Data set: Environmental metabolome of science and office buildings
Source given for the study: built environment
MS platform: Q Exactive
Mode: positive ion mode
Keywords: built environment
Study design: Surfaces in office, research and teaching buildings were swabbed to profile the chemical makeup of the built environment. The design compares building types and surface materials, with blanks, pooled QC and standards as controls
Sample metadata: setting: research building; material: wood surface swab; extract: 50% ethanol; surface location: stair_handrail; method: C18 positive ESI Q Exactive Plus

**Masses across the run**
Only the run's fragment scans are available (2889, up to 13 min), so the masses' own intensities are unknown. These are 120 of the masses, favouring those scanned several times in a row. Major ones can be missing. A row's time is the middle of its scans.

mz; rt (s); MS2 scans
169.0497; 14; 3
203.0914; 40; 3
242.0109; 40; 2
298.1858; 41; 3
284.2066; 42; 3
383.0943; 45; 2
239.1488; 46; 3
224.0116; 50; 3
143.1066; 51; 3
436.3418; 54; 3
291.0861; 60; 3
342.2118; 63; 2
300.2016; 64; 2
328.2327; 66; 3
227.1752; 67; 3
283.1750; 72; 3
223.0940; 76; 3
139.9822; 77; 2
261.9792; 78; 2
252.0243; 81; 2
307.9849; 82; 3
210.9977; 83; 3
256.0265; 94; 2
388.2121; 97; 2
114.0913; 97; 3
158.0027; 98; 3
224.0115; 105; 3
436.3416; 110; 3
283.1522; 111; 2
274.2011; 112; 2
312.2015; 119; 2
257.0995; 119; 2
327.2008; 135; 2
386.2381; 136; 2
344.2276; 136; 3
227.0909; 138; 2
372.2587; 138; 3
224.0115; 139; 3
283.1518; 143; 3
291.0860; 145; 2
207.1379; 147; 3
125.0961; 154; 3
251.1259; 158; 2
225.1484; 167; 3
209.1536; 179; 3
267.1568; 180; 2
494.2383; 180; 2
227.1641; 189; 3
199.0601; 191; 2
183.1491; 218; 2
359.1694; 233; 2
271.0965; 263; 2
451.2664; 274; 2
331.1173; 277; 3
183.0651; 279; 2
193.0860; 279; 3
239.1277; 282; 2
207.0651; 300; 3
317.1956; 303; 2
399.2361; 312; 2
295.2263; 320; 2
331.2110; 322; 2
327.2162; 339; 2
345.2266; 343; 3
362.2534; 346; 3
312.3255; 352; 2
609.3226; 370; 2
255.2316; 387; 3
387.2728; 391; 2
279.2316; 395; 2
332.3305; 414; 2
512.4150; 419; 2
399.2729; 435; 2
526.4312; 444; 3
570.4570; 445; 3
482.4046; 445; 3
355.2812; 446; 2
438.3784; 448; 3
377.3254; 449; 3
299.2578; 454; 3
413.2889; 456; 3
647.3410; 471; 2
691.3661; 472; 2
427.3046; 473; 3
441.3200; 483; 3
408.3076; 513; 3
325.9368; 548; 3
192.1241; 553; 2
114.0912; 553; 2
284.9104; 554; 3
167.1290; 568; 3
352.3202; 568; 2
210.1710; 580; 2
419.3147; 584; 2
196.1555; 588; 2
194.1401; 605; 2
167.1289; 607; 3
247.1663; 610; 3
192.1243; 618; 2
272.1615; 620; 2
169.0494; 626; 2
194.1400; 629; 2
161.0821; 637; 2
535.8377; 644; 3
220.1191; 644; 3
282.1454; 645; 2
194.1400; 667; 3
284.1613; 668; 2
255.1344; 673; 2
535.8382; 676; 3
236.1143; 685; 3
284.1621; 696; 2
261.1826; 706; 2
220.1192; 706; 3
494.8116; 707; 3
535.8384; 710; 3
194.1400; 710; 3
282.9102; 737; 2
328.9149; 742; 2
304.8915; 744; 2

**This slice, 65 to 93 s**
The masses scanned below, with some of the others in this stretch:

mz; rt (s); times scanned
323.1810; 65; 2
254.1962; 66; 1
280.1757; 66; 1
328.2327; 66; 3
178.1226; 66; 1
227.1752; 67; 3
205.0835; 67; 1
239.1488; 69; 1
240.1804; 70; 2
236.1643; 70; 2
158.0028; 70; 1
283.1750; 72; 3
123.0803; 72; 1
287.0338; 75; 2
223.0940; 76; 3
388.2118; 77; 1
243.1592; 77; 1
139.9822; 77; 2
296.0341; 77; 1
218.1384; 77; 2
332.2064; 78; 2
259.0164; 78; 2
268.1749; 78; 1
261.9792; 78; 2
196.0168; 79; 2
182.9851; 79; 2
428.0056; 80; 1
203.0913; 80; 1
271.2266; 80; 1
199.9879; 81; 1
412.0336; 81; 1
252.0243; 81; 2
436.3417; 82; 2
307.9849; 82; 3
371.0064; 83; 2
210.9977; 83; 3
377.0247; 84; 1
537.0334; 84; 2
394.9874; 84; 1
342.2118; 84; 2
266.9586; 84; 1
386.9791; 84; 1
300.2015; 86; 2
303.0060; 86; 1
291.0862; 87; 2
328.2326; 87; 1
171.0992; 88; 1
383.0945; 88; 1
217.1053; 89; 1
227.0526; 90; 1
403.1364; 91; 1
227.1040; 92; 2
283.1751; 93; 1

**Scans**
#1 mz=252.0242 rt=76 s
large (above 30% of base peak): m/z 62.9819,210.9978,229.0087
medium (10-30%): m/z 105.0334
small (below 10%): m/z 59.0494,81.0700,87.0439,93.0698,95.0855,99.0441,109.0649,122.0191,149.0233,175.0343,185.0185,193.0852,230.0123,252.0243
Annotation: Formula: undetermined. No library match.

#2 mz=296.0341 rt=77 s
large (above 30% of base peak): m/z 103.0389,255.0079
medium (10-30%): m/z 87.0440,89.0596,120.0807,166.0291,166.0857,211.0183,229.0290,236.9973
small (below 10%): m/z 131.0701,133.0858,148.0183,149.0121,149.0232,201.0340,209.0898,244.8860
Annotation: Fragments with one fitting formula: 103.0389 C4H7O3+, 89.0596 C4H9O2+, 87.0440 C4H7O2+. Possible markers: 89.0596 (polyethylene glycol unit). Formula: undetermined. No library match.

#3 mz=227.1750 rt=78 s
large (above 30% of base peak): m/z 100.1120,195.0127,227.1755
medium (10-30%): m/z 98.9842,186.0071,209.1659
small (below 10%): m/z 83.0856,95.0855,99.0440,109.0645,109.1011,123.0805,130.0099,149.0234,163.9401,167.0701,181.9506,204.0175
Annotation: Likely formula C12H22N2O2 ([M+H]+, ion C12H23N2O2+).

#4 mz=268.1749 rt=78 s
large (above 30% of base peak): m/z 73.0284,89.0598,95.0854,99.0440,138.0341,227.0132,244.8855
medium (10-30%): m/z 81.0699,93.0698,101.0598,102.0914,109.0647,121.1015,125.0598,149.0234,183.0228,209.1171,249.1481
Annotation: Best ion formula, uncertain: C11H26NO6+. A better scan would help confirm this.
Peaks: 73.0284 C3H5O2+; 81.0699 C6H9+; 89.0598 C4H9O2+; 93.0698 C7H9+; 95.0854 C7H11+; 99.0440 C5H7O2+; 101.0598 C5H9O2+; 109.0647 C7H9O+; 121.1015 C9H13+; 125.0598 C7H9O2+

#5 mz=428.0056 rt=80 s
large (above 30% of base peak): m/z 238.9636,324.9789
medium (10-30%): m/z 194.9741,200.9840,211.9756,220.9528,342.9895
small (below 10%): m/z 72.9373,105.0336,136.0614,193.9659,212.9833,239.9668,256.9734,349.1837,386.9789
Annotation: Probably not a sample metabolite as such: iron adduct ion, FeC18H14NO8+.

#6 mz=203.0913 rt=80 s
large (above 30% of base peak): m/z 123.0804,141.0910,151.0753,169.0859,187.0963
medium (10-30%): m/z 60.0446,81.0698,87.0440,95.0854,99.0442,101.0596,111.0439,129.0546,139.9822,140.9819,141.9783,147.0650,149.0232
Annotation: Composition C9H15O5+; not identified further. A better scan would help confirm this.
Peaks: 81.0698 C6H9+; 87.0440 C4H7O2+; 95.0854 C7H11+; 99.0442 C5H7O2+; 101.0596 C5H9O2+; 111.0439 C6H7O2+ loss of C3H8O3; 123.0804 C8H11O+ loss of CH4O4; 129.0546 C6H9O3+ loss of C3H6O2; 141.0910 C8H13O2+ loss of CH2O3; 147.0650 C6H11O4+ loss of C3H4O

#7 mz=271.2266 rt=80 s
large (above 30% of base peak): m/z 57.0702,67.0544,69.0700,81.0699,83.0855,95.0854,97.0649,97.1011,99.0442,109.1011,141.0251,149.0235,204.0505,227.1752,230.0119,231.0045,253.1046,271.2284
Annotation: Likely formula C16H30O3 ([M+H]+, ion C16H31O3+).
Peaks: 57.0702 C4H9+; 67.0544 C5H7+; 69.0700 C5H9+; 81.0699 C6H9+; 83.0855 C6H11+; 95.0854 C7H11+; 97.0649 C6H9O+; 97.1011 C7H13+; 99.0442 C5H7O2+; 109.1011 C8H13+; 271.2284 C16H31O3+ (precursor)

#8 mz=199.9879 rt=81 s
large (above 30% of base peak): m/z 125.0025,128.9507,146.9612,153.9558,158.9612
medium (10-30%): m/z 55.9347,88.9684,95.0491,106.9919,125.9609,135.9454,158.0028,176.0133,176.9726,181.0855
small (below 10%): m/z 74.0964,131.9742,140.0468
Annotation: Probably not a sample metabolite as such: iron adduct ion, FeC5H8N2O3+.

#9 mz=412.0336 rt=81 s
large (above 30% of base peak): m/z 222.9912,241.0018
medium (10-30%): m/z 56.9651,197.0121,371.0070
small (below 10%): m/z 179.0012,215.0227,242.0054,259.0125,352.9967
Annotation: Likely metal adduct ion.

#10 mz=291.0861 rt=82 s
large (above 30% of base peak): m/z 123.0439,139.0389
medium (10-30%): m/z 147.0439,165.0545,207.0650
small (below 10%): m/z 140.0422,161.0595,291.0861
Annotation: C15H14O6, seen as [M+H]+. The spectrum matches epicatechin, Oc1cc(O)c2c(c1)OC(c1ccc(O)c(O)c1)C(O)C2 (MSI level 2). The spectrum does not separate it from 3`,4,4`,5,7-Pentahydroxyflavan (Oc1cc(O)c2c(c1)OC(c1ccc(O)c(O)c1)CC2O). Compound class: Flavonoids.
Peaks: 123.0439 C7H7O2+; 139.0389 C7H7O3+; 147.0439 C9H7O2+; 161.0595 C10H9O2+; 165.0545 C9H9O3+; 207.0650 C11H11O4+ loss of C4H4O2; 291.0861 C15H15O6+ (precursor)

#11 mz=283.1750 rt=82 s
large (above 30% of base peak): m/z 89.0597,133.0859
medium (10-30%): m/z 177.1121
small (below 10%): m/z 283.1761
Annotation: Level 2: Hexaethylene glycol | C12H26O7 | [M+H]+ | OCCOCCOCCOCCOCCOCCO. (Organic oxygen compounds / Organooxygen compounds).
Peaks: 89.0597 C4H9O2+ (piece *CCOCCO); 133.0859 C6H13O3+ (piece *CCOCCOCCO); 177.1121 C8H17O4+ (piece *CCOCCOCCOCCO); 283.1761 C12H27O7+ (precursor)

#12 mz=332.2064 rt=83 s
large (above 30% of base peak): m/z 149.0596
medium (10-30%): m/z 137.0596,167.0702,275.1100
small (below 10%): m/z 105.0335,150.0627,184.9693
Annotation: Likely formula C16H26O6 ([M+NH4]+, ion C16H30NO6+). A better scan would help confirm this.
Peaks: 105.0335 C7H5O+; 137.0596 C8H9O2+; 149.0596 C9H9O2+; 167.0702 C9H11O3+

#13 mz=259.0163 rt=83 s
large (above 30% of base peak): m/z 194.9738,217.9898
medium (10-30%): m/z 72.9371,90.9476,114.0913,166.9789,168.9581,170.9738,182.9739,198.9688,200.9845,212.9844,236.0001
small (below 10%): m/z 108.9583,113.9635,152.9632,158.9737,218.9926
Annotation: Likely inorganic or metal-containing ion.

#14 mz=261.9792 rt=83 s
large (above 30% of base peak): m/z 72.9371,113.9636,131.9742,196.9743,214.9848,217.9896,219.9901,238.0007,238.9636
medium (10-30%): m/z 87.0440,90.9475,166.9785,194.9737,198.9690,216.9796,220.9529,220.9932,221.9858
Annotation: Probably not a sample metabolite as such: iron adduct ion, FeC10H8NO4+.

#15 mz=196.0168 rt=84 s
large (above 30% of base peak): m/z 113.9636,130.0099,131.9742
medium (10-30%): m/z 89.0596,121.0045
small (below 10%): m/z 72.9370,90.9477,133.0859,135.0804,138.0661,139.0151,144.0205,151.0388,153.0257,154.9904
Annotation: Probably not a sample metabolite as such: iron adduct ion, FeC6H10N3O+.

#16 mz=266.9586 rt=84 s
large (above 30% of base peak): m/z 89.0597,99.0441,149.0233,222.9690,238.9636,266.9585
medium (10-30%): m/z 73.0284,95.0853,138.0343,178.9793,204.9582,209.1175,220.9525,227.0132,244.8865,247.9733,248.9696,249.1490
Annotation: Mass differences fit CO to 238.9636, CO2 to 222.9690, CH2O2 to 220.9525. Formula: undetermined. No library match.

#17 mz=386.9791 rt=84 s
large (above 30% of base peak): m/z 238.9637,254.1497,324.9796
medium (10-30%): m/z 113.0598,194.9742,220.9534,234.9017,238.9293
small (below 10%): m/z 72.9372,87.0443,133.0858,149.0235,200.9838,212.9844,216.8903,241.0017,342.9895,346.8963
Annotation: Fragments with one fitting formula: 133.0858 C6H13O3+, 113.0598 C6H9O2+, 87.0443 C4H7O2+. Formula: undetermined. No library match.

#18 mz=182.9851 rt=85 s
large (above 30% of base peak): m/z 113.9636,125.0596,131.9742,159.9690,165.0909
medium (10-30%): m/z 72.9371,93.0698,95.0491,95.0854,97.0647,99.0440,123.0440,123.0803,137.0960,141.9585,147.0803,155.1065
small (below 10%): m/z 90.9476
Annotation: Probably not a sample metabolite as such: iron adduct ion, FeC5H7N2O2+.

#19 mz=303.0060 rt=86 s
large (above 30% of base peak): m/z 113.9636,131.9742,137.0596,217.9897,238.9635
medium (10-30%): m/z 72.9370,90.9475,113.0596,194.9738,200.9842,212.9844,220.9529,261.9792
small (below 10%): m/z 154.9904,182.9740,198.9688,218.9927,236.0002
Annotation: Probably not a sample metabolite as such: iron adduct ion, FeC12H11N2O4+.

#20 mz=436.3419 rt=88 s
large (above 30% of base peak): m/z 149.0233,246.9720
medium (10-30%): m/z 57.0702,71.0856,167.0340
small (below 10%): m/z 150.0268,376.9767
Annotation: Composition C26H46NO4+; not identified further. Likely class: Benzene and substituted derivatives. A better scan would help confirm this.
Peaks: 57.0702 C4H9+; 71.0856 C5H11+; 149.0233 C8H5O3+; 167.0340 C8H7O4+

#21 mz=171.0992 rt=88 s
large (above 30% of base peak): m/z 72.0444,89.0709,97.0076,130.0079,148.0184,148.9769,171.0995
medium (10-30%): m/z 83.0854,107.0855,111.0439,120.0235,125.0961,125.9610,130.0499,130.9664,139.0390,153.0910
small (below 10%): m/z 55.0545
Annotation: Fragments with one fitting formula: 111.0439 C6H7O2+. Formula: undetermined. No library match.

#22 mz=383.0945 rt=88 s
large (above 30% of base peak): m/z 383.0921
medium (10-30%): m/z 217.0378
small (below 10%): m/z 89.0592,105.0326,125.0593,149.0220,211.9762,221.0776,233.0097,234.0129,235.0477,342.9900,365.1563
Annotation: Fragments with one fitting formula: 125.0593 C7H9O2+, 89.0592 C4H9O2+. Formula: undetermined. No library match.

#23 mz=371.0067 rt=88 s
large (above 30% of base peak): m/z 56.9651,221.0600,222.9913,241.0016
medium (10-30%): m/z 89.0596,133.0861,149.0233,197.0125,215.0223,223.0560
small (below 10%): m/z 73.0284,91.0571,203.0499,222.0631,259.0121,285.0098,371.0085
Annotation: Fragments with one fitting formula: 133.0861 C6H13O3+, 89.0596 C4H9O2+, 73.0284 C3H5O2+. Formula: undetermined. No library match.

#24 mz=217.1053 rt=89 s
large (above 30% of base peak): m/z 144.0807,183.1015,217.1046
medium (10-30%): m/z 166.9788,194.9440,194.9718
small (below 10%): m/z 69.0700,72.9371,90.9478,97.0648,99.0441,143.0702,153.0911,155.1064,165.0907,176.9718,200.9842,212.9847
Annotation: Fragments with one fitting formula: 155.1064 C9H15O2+, 153.0911 C9H13O2+, 143.0702 C7H11O3+, 99.0441 C5H7O2+, 97.0648 C6H9O+, 69.0700 C5H9+. Formula: undetermined. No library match.

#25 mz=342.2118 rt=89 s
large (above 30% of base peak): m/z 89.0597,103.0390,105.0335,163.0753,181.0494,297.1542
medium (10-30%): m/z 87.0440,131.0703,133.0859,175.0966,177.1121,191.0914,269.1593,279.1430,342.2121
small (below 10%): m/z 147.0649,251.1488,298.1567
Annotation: Likely formula C14H28O8 ([M+NH4]+, ion C14H32NO8+).
Structure candidates for C14H28O8 [M+NH4]+, most likely first: CCOC(=O)COCCOCCOCCOCCOCCO: 12%; none of these: 88%
Peaks: 87.0440 C4H7O2+; 89.0597 C4H9O2+; 103.0390 C4H7O3+; 105.0335 C7H5O+; 131.0703 C6H11O3+; 133.0859 C6H13O3+; 147.0649 C6H11O4+; 163.0753 C10H11O2+; 175.0966 C8H15O4+; 177.1121 C8H17O4+; 181.0494 C9H9O4+; 251.1488 C11H23O6+ loss of C3H9NO2; 269.1593 C11H25O7+ loss of C3H7NO; 279.1430 C12H23O7+; 297.1542 C12H25O8+ loss of C2H7N; 342.2121 C14H32NO8+ (precursor)

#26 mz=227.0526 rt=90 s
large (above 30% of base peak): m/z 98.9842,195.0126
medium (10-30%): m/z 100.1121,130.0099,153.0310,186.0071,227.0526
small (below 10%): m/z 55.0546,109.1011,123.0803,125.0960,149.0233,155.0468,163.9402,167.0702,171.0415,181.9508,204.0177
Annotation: Best ion formula, uncertain: C8H12NaO6+. Another ion of the same compound would help confirm this. Much of the strong signal is not assigned to this ion.

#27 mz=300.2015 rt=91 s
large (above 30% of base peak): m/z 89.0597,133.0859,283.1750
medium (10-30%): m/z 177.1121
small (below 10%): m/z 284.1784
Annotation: Best structure, with high confidence: Hexaethylene glycol, OCCOCCOCCOCCOCCOCCO (C12H26O7, [M+NH4]+). Likely class: Organooxygen compounds.
Structure candidates for C12H26O7 [M+NH4]+, most likely first: Hexaethylene glycol, OCCOCCOCCOCCOCCOCCO: 94%; none of these: 6%
Peaks: 89.0597 C4H9O2+ (piece *CCOCCO); 133.0859 C6H13O3+ (piece *CCOCCOCCO); 283.1750 C12H27O7+ loss of NH3

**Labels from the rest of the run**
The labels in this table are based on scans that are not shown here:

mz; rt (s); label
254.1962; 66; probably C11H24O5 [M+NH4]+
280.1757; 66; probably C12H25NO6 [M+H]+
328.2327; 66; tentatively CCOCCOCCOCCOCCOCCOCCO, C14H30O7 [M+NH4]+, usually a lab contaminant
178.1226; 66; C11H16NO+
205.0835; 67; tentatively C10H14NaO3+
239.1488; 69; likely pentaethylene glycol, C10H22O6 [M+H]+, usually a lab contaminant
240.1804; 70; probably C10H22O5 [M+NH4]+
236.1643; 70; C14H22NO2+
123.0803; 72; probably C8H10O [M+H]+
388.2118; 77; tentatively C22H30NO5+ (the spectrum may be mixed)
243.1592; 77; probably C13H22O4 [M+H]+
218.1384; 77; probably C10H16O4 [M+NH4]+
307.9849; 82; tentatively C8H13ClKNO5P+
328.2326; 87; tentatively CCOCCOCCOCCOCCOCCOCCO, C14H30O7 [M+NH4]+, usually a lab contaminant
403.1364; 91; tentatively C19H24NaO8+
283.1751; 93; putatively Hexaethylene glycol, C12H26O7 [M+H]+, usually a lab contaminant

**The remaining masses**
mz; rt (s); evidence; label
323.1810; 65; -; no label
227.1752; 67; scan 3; probably C12H22N2O2 [M+H]+
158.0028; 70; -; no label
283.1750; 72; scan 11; putatively Hexaethylene glycol, C12H26O7 [M+H]+, usually a lab contaminant
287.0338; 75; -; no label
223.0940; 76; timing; probably [M+Na]+ of the molecule that gives 218.1384 (C10H16O4)
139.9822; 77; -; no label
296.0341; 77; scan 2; no label
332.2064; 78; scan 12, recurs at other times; probably C16H26O6 [M+NH4]+ (perhaps background, or a peak's tail)
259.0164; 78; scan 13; probably an inorganic or metal-containing ion
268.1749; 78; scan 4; tentatively C11H26NO6+
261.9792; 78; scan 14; probably an iron adduct ion
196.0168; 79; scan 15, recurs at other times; probably an iron adduct ion (perhaps background, or a peak's tail)
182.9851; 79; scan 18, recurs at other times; probably an iron adduct ion (perhaps background, or a peak's tail)
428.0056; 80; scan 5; probably an iron adduct ion
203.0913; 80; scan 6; probably C9H15O5+
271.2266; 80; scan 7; probably C16H30O3 [M+H]+
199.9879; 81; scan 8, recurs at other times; probably an iron adduct ion (perhaps background, or a peak's tail)
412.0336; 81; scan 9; probably a metal adduct ion
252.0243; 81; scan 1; no label
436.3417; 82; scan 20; probably C26H46NO4+
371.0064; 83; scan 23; no label
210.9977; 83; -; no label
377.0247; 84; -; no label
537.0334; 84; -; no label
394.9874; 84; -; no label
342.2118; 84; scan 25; probably C14H28O8 [M+NH4]+
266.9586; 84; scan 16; no label
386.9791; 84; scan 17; no label
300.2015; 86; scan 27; Hexaethylene glycol, C12H26O7 [M+NH4]+, usually a lab contaminant
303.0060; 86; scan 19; probably an iron adduct ion
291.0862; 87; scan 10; putatively epicatechin or an isomer, C15H14O6 [M+H]+
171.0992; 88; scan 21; no label
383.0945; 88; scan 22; no label
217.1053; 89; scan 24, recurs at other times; no label (perhaps background, or a peak's tail)
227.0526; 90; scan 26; tentatively C8H12NaO6+ (the spectrum may be mixed)
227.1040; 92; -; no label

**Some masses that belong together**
- At 77 s, 2 masses probably come from one molecule, C10H16O4: 218.1384 [M+NH4]+ and 223.0940 [M+Na]+.